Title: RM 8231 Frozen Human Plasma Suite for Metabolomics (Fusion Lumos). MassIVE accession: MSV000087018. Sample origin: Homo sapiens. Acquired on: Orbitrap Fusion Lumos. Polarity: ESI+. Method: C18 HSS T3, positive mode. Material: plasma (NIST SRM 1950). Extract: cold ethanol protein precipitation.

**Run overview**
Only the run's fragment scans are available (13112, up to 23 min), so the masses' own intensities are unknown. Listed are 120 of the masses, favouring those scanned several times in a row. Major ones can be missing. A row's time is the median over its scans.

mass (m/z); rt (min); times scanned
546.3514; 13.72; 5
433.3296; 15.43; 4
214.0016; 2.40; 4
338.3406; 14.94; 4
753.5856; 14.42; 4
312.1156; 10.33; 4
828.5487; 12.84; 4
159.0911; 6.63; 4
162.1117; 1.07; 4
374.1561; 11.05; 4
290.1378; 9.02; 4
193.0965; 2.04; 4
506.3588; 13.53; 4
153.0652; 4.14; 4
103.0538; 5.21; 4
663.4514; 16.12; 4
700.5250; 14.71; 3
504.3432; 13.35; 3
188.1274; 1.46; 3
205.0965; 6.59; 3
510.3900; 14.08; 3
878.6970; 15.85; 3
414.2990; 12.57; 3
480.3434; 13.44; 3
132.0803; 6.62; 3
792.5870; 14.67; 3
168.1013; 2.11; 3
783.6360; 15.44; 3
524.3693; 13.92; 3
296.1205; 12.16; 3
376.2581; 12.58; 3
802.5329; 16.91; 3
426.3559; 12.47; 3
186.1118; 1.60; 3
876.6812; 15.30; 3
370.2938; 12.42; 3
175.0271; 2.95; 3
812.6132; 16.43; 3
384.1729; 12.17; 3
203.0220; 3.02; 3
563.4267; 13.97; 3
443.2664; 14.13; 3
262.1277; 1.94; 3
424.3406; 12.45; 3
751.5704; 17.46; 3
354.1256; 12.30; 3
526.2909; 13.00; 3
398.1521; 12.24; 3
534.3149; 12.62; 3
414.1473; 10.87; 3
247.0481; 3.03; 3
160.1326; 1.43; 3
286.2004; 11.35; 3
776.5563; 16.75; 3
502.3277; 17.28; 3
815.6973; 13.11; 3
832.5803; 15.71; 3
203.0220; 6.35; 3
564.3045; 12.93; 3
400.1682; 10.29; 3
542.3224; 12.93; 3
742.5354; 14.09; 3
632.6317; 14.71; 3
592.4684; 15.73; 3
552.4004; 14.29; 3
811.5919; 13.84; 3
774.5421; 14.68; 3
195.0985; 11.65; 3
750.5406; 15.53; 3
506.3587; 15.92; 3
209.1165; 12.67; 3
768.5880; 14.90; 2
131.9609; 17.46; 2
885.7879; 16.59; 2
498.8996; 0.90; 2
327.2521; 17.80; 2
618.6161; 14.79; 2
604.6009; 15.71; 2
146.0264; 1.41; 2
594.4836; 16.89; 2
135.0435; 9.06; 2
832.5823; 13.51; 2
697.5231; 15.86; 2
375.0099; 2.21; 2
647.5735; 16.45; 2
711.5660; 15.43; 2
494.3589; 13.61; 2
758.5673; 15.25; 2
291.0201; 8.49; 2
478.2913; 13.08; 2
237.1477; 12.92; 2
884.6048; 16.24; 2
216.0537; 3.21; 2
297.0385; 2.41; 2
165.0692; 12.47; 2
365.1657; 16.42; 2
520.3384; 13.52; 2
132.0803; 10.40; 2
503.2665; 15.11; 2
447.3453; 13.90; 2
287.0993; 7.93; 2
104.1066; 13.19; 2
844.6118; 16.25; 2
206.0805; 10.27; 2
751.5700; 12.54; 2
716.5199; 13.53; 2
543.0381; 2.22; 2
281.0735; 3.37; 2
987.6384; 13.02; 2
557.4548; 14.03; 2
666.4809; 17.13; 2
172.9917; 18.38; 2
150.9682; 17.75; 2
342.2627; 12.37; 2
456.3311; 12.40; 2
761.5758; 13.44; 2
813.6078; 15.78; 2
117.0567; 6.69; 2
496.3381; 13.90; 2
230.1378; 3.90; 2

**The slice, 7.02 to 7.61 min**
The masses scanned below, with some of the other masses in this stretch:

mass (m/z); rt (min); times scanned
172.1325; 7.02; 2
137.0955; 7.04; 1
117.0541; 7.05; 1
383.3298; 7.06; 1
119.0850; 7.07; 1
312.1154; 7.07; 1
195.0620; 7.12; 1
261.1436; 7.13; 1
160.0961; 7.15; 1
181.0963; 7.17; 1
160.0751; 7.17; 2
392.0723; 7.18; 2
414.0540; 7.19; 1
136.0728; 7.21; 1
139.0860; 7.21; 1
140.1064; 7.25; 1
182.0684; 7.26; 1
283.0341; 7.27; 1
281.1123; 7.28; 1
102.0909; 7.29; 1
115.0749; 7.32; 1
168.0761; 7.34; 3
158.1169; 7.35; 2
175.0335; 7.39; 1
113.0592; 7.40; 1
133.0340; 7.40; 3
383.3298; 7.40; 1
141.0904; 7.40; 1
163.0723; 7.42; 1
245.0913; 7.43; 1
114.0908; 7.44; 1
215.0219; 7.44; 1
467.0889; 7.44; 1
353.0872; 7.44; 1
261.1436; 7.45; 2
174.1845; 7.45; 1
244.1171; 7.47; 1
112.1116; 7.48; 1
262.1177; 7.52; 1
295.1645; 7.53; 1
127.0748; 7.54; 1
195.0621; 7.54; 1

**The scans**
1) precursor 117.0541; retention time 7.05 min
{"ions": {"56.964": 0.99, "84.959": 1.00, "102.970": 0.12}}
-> Best ion formula, uncertain: C5H9O3+. The call may need more than this one scan. Some main peaks are unassigned, so the spectrum may be mixed.

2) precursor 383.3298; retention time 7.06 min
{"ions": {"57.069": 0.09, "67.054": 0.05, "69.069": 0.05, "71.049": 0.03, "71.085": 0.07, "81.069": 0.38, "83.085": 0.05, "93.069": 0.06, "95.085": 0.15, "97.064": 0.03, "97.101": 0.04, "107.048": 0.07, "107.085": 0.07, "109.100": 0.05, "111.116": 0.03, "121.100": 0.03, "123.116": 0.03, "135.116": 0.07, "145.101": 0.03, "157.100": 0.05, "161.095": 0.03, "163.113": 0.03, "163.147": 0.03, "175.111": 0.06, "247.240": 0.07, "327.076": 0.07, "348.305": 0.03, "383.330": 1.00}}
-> Tentatively 3,5-cholestadien-7-one, CC(C)CCCC(C)C1CCC2C3C(=O)C=C4C=CCCC4(C)C3CCC12C or a related isomer (C27H42O, [M+H]+).
Peak assignments: 383.330: C27H43O+ (precursor); 247.240: C18H31+; 175.111: C12H15O+; 163.147: C12H19+; 161.095: C11H13O+; 157.100: C12H13+; 145.101: C11H13+; 135.116: C10H15+; 123.116: C9H15+; 121.100: C9H13+; 111.116: C8H15+; 109.100: C8H13+; 107.085: C8H11+; 107.048: C7H7O+; 97.101: C7H13+; 97.064: C6H9O+; 95.085: C7H11+; 93.069: C7H9+; 83.085: C6H11+; 81.069: C6H9+; 71.085: C5H11+; 71.049: C4H7O+; 69.069: C5H9+; 67.054: C5H7+; 57.069: C4H9+
Structure candidates for C27H42O [M+H]+, most likely first: 41% 3,5-cholestadien-7-one, CC(C)CCCC(C)C1CCC2C3C(=O)C=C4C=CCCC4(C)C3CCC12C; 20% CC(C)CCCC(C)C1CCC2C3=CC=C4CC(=O)CCC4(C)C3CCC21C; 6% CC(C)CCCC(C)C1CCC2C3=CC(=O)C4CC=CCC4(C)C3CCC21C; 33% other

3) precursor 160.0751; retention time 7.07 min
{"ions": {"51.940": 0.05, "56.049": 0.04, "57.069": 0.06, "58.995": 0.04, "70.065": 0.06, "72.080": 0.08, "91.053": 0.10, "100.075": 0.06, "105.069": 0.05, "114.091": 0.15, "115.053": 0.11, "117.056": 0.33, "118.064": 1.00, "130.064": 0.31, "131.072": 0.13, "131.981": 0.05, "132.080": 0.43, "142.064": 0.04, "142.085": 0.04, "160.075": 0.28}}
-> C10H9NO, [M+H]+: Indole-3-acetaldehyde or an isomer (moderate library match). O=CCc1c[nH]c2ccccc12.
Peak assignments: 160.075: C10H10NO+ (precursor); 142.064: C10H8N+ loss of H2O; 132.080: C9H10N+ loss of CO; 131.072: C9H9N+•; 130.064: C9H8N+ loss of CH2O; 118.064: C8H8N+ loss of C2H2O; 117.056: C8H7N+•; 115.053: C9H7+ loss of CH3NO; 105.069: C8H9+ loss of C2HNO; 91.053: C7H7+ loss of C3H3NO

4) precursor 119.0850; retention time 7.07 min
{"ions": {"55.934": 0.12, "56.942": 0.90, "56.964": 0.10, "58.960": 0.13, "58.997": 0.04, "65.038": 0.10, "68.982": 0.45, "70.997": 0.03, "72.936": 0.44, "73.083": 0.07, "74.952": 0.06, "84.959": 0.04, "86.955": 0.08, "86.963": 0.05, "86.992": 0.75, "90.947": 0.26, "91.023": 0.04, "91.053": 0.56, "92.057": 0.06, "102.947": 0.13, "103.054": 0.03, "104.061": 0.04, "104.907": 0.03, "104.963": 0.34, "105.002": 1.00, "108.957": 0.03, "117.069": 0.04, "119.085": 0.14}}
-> Best ion formula, uncertain: C9H11+. Possibly formed in the source. Some main peaks are unassigned, so the spectrum may be mixed.

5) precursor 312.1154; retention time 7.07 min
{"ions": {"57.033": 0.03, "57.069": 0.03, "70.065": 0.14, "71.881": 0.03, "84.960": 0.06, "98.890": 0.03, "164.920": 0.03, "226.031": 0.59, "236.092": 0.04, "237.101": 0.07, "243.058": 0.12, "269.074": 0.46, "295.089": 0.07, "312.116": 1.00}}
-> Tentatively 6-piperazin-1-ylbenzo[b][1,4]benzothiazepin-2-ol, Oc1ccc2c(c1)Sc1ccccc1C(N1CCNCC1)=N2 or a related isomer (C17H17N3OS, [M+H]+). Likely class: Benzothiazepines.
Peak assignments: 312.116: C17H18N3OS+ (precursor); 295.089: C17H15N2OS+ loss of NH3; 237.101: C15H13N2O+ loss of C2H5NS; 226.031: C13H8NOS+ loss of C4H10N2; 70.065: C4H8N+; 57.069: C4H9+; 57.033: C3H5O+
Structure candidates for C17H17N3OS [M+H]+, most likely first: 45% 6-piperazin-1-ylbenzo[b][1,4]benzothiazepin-2-ol, Oc1ccc2c(c1)Sc1ccccc1C(N1CCNCC1)=N2; 5% 6-piperazin-1-ylbenzo[b][1,4]benzothiazepin-9-ol, Oc1ccc2c(c1)Sc1ccccc1N=C2N1CCNCC1; 50% other

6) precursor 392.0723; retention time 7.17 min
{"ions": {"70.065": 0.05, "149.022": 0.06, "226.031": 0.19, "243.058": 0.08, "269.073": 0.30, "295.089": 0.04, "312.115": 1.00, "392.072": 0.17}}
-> C17H18N3O4S2+; most likely C17H17N3O4S2 as [M+H]+. No structure assigned. Likely class: Benzothiazepines.
Peak assignments: 392.072: C17H18N3O4S2+ (precursor); 312.115: C17H18N3OS+ loss of SO3; 269.073: C15H13N2OS+; 243.058: C13H11N2OS+; 149.022: C8H5O3+; 70.065: C4H8N+
Structure candidates for C17H17N3O4S2 [M+H]+, most likely first: 22% O=S(=O)(O)Oc1ccc2c(c1)Sc1ccccc1C(N1CCNCC1)=N2 (in silico); 78% other

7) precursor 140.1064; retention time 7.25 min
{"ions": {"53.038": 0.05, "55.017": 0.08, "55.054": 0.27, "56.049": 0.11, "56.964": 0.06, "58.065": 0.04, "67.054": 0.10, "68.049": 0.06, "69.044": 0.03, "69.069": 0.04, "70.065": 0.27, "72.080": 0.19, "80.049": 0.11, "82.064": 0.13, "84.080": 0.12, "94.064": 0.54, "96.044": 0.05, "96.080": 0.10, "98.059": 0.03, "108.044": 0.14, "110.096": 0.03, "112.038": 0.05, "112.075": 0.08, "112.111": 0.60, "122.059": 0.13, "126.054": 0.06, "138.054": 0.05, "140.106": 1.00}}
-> The ion is C8H14NO+.
Peak assignments: 140.106: C8H14NO+ (precursor); 112.111: C7H14N+ loss of CO; 112.075: C6H10NO+ loss of C2H4; 110.096: C7H12N+ loss of CH2O; 98.059: C5H8NO+ loss of C3H6; 96.080: C6H10N+ loss of C2H4O; 96.044: C5H6NO+ loss of C3H8; 94.064: C6H8N+ loss of C2H6O; 84.080: C5H10N+ loss of C3H4O; 82.064: C5H8N+ loss of C3H6O; 80.049: C5H6N+ loss of C3H8O; 72.080: C4H10N+ loss of C4H4O; 70.065: C4H8N+ loss of C4H6O; 69.069: C5H9+ loss of C3H5NO; 68.049: C4H6N+ loss of C4H8O; 67.054: C5H7+ loss of C3H7NO; 58.065: C3H8N+ loss of C5H6O; 56.049: C3H6N+ loss of C5H8O; 55.054: C4H7+ loss of C4H7NO; 55.017: C3H3O+ loss of C5H11N; 53.038: C4H5+ loss of C4H9NO

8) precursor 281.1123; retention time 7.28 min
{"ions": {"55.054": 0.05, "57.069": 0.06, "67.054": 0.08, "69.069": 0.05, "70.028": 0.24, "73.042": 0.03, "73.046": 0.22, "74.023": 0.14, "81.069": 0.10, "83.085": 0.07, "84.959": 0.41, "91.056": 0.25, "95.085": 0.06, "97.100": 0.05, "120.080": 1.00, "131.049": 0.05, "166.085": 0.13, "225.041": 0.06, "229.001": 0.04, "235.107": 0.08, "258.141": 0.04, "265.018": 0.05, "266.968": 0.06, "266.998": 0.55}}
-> C13H17N2O5+; most likely C13H16N2O5 as [M+H]+. No structure assigned. Likely class: Carboxylic acids and derivatives.
Peak assignments: 235.107: C12H15N2O3+ loss of CH2O2; 166.085: C9H12NO2+; 131.049: C9H7O+; 120.080: C8H10N+; 97.100: C7H13+; 95.085: C7H11+; 83.085: C6H11+; 81.069: C6H9+; 74.023: C2H4NO2+; 70.028: C3H4NO+; 69.069: C5H9+; 67.054: C5H7+; 57.069: C4H9+; 55.054: C4H7+

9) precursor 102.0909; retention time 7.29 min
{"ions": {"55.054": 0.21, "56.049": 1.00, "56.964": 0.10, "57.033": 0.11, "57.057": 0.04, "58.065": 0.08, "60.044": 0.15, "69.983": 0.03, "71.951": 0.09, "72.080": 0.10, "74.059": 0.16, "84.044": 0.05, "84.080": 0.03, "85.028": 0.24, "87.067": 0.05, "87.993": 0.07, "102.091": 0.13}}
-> The ion is C5H12NO+. Possibly formed in the source.
Peak assignments: 102.091: C5H12NO+ (precursor); 74.059: C3H8NO+ loss of C2H4; 72.080: C4H10N+ loss of CH2O; 60.044: C2H6NO+ loss of C3H6; 58.065: C3H8N+ loss of C2H4O; 57.033: C3H5O+ loss of C2H7N; 56.049: C3H6N+ loss of C2H6O; 55.054: C4H7+ loss of CH5NO

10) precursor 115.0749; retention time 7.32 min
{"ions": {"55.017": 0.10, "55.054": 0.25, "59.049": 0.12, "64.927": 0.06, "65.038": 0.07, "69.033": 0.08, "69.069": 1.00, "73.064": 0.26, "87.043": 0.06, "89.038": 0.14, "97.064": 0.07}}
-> C6H11O2+; most likely C6H10O2 as [M+H]+. No structure assigned.
Peak assignments: 97.064: C6H9O+ loss of H2O; 87.043: C4H7O2+ loss of C2H4; 73.064: C4H9O+ loss of C2H2O; 69.069: C5H9+ loss of CH2O2; 69.033: C4H5O+ loss of C2H6O; 65.038: C5H5+; 59.049: C3H7O+ loss of C3H4O; 55.054: C4H7+ loss of C2H4O2; 55.017: C3H3O+ loss of C3H8O
Structure candidates for C6H10O2 [M+H]+, most likely first: 4% 5-Hexanolide, CC1CCCC(=O)O1; 4% 5-hexenoic acid, C=CCCCC(=O)O; 4% Cyclopentanecarboxylic acid, O=C(O)C1CCCC1; 88% other

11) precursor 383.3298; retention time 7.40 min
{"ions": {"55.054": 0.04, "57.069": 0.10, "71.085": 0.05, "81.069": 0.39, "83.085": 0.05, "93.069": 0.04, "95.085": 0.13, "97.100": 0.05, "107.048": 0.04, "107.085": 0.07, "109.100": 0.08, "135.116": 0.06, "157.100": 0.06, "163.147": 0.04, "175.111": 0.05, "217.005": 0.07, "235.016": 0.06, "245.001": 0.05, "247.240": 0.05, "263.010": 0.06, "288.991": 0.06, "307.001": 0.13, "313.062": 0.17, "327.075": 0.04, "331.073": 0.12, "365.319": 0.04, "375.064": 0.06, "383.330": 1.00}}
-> The ion is C27H43O+.
Peak assignments: 383.330: C27H43O+ (precursor); 247.240: C18H31+; 175.111: C12H15O+; 163.147: C12H19+; 157.100: C12H13+; 135.116: C10H15+; 109.100: C8H13+; 107.085: C8H11+; 107.048: C7H7O+; 97.100: C7H13+; 95.085: C7H11+; 93.069: C7H9+; 83.085: C6H11+; 81.069: C6H9+; 71.085: C5H11+; 57.069: C4H9+; 55.054: C4H7+
Structure candidates, most likely first: 15% 7alpha,25-dihydroxycholesterol, CC(CCCC(C)(C)O)C1CCC2C3C(O)C=C4CC(O)CCC4(C)C3CCC12C as [M+H-2H2O]+; 11% CC(C)CCCC(C)C1CCC2C3C(C=O)=C4C=CCCC4(C)C3CCC12C as [M+H]+; 8% alfacalcidol, C=C1C(=CC=C2CCCC3(C)C2CCC3C(C)CCCC(C)C)CC(O)CC1O as [M+H-H2O]+; 6% CC(C)CCCC(C)C1CCC2C3=CC=C4CC(=O)CCC4(C)C3CCC21C as [M+H]+; 60% other

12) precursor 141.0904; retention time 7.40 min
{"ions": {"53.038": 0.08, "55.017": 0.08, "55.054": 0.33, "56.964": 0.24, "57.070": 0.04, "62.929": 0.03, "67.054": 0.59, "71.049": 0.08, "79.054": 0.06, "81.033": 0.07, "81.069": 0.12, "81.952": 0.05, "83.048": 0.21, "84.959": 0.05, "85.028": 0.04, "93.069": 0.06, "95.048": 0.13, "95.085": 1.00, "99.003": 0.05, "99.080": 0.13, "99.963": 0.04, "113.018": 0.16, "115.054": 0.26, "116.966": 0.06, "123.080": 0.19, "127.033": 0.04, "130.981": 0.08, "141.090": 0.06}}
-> C8H13O2+; most likely C8H12O2 as [M+H]+. No structure assigned.
Peak assignments: 141.090: C8H13O2+ (precursor); 123.080: C8H11O+ loss of H2O; 99.080: C6H11O+ loss of C2H2O; 95.085: C7H11+ loss of CH2O2; 95.048: C6H7O+ loss of C2H6O; 93.069: C7H9+ loss of CH4O2; 85.028: C4H5O2+ loss of C4H8; 83.048: C5H7O+ loss of C3H6O; 81.069: C6H9+ loss of C2H4O2; 81.033: C5H5O+ loss of C3H8O; 79.054: C6H7+ loss of C2H6O2; 71.049: C4H7O+ loss of C4H6O; 67.054: C5H7+ loss of C3H6O2; 57.070: C4H9+ loss of C4H4O2; 55.054: C4H7+ loss of C4H6O2; 55.017: C3H3O+ loss of C5H10O; 53.038: C4H5+ loss of C4H8O2

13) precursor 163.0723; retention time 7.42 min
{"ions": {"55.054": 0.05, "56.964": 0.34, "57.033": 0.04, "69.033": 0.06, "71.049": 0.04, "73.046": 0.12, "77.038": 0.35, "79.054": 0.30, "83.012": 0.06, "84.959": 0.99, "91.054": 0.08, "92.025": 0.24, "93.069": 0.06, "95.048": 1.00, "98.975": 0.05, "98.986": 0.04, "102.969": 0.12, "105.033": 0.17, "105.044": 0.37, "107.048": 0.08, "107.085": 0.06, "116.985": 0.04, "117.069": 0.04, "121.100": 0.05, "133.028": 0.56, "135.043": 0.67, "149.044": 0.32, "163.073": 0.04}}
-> Appears at about the same time as scan 12, and the two masses fit one molecule, C8H12O2, as [M+H]+ there and [M+Na]+ here. So this ion is probably C8H12NaO2+.

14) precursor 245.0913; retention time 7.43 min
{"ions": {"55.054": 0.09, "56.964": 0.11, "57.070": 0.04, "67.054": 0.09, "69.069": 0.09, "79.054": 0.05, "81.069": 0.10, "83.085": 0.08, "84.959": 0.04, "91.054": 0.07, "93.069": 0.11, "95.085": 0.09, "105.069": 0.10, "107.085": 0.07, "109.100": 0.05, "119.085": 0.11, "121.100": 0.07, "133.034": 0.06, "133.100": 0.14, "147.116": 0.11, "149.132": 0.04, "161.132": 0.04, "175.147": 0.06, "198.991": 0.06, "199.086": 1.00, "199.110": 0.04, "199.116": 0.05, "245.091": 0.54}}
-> C13H13N2O3+; most likely C13H12N2O3 as [M+H]+. No structure assigned.
Peak assignments: 245.091: C13H13N2O3+ (precursor); 199.086: C12H11N2O+ loss of CH2O2; 133.100: C10H13+; 119.085: C9H11+; 105.069: C8H9+; 93.069: C7H9+; 91.054: C7H7+; 81.069: C6H9+; 79.054: C6H7+; 69.069: C5H9+; 67.054: C5H7+; 55.054: C4H7+

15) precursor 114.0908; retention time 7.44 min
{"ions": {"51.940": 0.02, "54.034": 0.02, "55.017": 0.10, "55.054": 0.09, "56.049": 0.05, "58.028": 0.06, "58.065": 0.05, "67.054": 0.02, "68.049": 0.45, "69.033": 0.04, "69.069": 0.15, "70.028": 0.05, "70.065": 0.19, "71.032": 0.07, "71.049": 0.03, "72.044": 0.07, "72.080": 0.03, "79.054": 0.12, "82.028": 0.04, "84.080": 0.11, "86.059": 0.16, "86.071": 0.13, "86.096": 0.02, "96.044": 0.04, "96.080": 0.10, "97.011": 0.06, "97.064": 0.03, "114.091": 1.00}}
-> The ion is C6H12NO+.
Peak assignments: 114.091: C6H12NO+ (precursor); 97.064: C6H9O+ loss of NH3; 96.080: C6H10N+ loss of H2O; 86.096: C5H12N+ loss of CO; 86.059: C4H8NO+ loss of C2H4; 84.080: C5H10N+ loss of CH2O; 79.054: C6H7+ loss of H2O + NH3; 72.080: C4H10N+ loss of C2H2O; 72.044: C3H6NO+ loss of C3H6; 71.049: C4H7O+ loss of C2H5N; 70.065: C4H8N+ loss of C2H4O; 70.028: C3H4NO+ loss of C3H8; 69.069: C5H9+ loss of CH3NO; 69.033: C4H5O+ loss of C2H7N; 68.049: C4H6N+ loss of C2H6O; 67.054: C5H7+ loss of CH5NO; 58.065: C3H8N+ loss of C3H4O; 58.028: C2H4NO+ loss of C4H8; 56.049: C3H6N+ loss of C3H6O; 55.054: C4H7+ loss of C2H5NO; 55.017: C3H3O+ loss of C3H9N; 54.034: C3H4N+ loss of C3H8O

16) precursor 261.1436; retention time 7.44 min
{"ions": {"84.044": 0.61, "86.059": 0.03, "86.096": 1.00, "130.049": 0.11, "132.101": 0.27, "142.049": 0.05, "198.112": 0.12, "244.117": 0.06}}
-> [M+H]+ of gamma-Glutamylleucine (C11H20N2O5); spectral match. CC(C)CC(NC(=O)CCC(N)C(=O)O)C(=O)O Stereochemistry is not determined.
Peak assignments: 198.112: C10H16NO3+ loss of CH5NO2; 142.049: C6H8NO3+; 132.101: C6H14NO2+; 130.049: C5H8NO3+; 86.096: C5H12N+; 86.059: C4H8NO+; 84.044: C4H6NO+

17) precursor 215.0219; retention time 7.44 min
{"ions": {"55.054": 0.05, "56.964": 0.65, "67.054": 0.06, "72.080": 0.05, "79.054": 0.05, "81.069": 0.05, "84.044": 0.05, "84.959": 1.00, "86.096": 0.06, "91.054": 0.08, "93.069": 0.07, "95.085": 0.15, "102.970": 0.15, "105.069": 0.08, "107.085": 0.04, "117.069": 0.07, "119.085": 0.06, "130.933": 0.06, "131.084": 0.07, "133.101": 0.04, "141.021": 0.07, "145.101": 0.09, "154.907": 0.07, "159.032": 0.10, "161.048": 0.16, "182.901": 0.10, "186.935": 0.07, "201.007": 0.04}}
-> Probably not a sample metabolite as such: calcium adduct ion, CaC7H11O5+.

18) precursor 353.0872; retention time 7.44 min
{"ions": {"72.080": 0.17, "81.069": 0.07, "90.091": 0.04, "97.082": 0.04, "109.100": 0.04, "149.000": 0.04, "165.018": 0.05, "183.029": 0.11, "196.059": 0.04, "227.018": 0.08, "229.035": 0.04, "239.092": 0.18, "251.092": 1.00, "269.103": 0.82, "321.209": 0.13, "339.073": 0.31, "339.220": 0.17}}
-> Low-mass fragments fit 81.069 C6H9+, 72.080 C4H10N+. No confident formula. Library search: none.

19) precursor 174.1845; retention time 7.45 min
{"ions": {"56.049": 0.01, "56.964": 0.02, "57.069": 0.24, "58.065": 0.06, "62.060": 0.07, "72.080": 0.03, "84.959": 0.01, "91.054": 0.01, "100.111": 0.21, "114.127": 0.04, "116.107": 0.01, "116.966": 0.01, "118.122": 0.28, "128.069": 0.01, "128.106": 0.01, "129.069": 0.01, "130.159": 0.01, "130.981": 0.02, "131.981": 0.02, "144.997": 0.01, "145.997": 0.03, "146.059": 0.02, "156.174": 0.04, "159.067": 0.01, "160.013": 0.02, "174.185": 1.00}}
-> Likely 2-(dibutylamino)ethanol, CCCCN(CCO)CCCC (C10H23NO, [M+H]+).
Peak assignments: 174.185: C10H24NO+ (precursor); 156.174: C10H22N+ loss of H2O; 118.122: C6H16NO+ (piece *N(CCO)CCCC); 116.107: C6H14NO+ (piece *N(CCO)CCCC); 114.127: C7H16N+ loss of C3H8O; 100.111: C6H14N+ loss of C4H10O; 72.080: C4H10N+; 62.060: C2H8NO+; 58.065: C3H8N+; 57.069: C4H9+ (piece *CCCC)
Structure candidates for C10H23NO [M+H]+, most likely first: 79% 2-(dibutylamino)ethanol, CCCCN(CCO)CCCC; 21% other

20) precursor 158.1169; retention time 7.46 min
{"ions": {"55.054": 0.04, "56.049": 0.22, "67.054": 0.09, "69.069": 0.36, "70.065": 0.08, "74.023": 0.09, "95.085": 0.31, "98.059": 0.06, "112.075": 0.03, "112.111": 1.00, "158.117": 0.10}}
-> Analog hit: 2-amino-3-hydroxynonanoic acid | CCCCCCC(O)C(N)C(=O)O | [M+H-H2O]+ | delta -14.0157 | -CH2. Ion formula C8H16NO2+. The link is tentative.
Peak assignments: 158.117: C8H16NO2+ (precursor); 112.111: C7H14N+ loss of CH2O2; 95.085: C7H11+ loss of CH5NO2; 74.023: C2H4NO2+ loss of C6H12; 70.065: C4H8N+ loss of C4H8O2; 69.069: C5H9+ loss of C3H7NO2; 67.054: C5H7+ loss of C3H9NO2; 56.049: C3H6N+; 55.054: C4H7+

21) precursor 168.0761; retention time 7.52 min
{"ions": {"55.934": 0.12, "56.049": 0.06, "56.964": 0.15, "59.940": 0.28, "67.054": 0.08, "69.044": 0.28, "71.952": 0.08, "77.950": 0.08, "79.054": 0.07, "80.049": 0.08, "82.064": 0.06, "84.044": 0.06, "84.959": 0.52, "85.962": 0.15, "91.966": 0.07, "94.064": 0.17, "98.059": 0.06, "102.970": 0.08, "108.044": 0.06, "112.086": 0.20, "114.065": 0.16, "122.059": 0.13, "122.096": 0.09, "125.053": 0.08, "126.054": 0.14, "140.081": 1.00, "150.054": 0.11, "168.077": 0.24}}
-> Best ion formula, uncertain: C7H10N3O2+.
Peak assignments: 168.077: C7H10N3O2+ (precursor); 140.081: C6H10N3O+ loss of CO; 126.054: C6H8NO2+ loss of CH2N2; 114.065: C4H8N3O+ loss of C3H2O; 112.086: C5H10N3+ loss of C2O2; 108.044: C6H6NO+ loss of CH4N2O; 98.059: C5H8NO+ loss of C2H2N2O; 94.064: C6H8N+ loss of CH2N2O2; 84.044: C4H6NO+ loss of C3H4N2O; 82.064: C5H8N+ loss of C2H2N2O2; 80.049: C5H6N+ loss of C2H4N2O2; 79.054: C6H7+ loss of CH3N3O2; 69.044: C3H5N2+ loss of C4H5NO2; 67.054: C5H7+; 56.049: C3H6N+

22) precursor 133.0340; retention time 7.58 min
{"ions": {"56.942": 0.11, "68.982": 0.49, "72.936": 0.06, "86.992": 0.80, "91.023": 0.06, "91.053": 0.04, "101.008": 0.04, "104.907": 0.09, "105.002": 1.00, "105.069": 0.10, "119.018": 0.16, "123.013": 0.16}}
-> Probably not a sample metabolite as such: magnesium adduct ion, MgC3H9O4+.

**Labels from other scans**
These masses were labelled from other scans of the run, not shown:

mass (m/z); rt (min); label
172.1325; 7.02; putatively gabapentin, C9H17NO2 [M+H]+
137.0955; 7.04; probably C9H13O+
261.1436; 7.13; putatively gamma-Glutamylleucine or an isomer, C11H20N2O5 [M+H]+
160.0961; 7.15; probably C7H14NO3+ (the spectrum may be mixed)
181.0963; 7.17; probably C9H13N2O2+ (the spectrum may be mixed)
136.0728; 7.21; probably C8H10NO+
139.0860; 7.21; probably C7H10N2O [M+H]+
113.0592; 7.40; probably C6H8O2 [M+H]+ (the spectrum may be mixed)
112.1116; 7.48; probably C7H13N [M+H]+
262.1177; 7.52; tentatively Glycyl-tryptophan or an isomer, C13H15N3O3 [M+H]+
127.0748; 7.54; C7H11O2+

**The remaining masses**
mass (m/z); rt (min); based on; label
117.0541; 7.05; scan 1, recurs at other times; tentatively C5H9O3+ (the spectrum may be mixed) (perhaps background, or a peak's tail)
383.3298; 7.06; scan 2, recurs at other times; tentatively 3,5-cholestadien-7-one or an isomer, C27H42O [M+H]+ (perhaps background, or a peak's tail)
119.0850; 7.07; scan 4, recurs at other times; tentatively C9H11+ (the spectrum may be mixed) (perhaps background, or a peak's tail)
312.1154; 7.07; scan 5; tentatively 6-piperazin-1-ylbenzo[b][1,4]benzothiazepin-2-ol or an isomer, C17H17N3OS [M+H]+
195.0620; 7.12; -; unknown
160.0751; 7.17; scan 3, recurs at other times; tentatively Indole-3-acetaldehyde or an isomer, C10H9NO [M+H]+ (perhaps background, or a peak's tail)
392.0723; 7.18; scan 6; probably C17H17N3O4S2 [M+H]+
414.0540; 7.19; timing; probably [M+Na]+ of the molecule that gives 392.0723 (C17H17N3O4S2)
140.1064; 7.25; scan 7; C8H14NO+
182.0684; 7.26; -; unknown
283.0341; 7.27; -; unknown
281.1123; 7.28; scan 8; probably C13H16N2O5 [M+H]+
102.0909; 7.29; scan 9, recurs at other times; C5H12NO+ (perhaps background, or a peak's tail)
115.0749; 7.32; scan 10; probably C6H10O2 [M+H]+
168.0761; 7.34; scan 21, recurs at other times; tentatively C7H10N3O2+ (perhaps background, or a peak's tail)
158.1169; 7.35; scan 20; C8H16NO2+
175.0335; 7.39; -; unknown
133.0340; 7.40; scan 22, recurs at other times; probably a magnesium adduct ion (perhaps background, or a peak's tail)
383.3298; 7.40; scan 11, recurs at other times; C27H43O+ (perhaps background, or a peak's tail)
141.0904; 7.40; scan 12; probably C8H12O2 [M+H]+
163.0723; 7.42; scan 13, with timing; probably [M+Na]+ of the molecule that gives 141.0904 (C8H12O2)
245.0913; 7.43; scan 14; probably C13H12N2O3 [M+H]+
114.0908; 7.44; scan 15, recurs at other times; C6H12NO+ (perhaps background, or a peak's tail)
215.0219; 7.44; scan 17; probably a calcium adduct ion
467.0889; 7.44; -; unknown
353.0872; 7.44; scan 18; unknown
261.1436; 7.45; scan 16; putatively gamma-Glutamylleucine or an isomer, C11H20N2O5 [M+H]+
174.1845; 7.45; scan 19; likely 2-(dibutylamino)ethanol, C10H23NO [M+H]+, usually a lab contaminant
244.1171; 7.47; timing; probably [M+H-NH3]+ of the molecule that gives 261.1436 (putatively gamma-Glutamylleucine or an isomer)
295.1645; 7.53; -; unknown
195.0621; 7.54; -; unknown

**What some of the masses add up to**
- At 7.18 min, 2 masses probably come from one molecule, C17H17N3O4S2: 392.0723 [M+H]+ and 414.0540 [M+Na]+.
- At 7.40 min, 2 masses probably come from one molecule, C8H12O2: 141.0904 [M+H]+ and 163.0723 [M+Na]+.
- At 7.45 min, 2 masses probably come from one molecule, putatively gamma-Glutamylleucine or an isomer (C11H20N2O5): 261.1436 [M+H]+ and 244.1171 [M+H-NH3]+.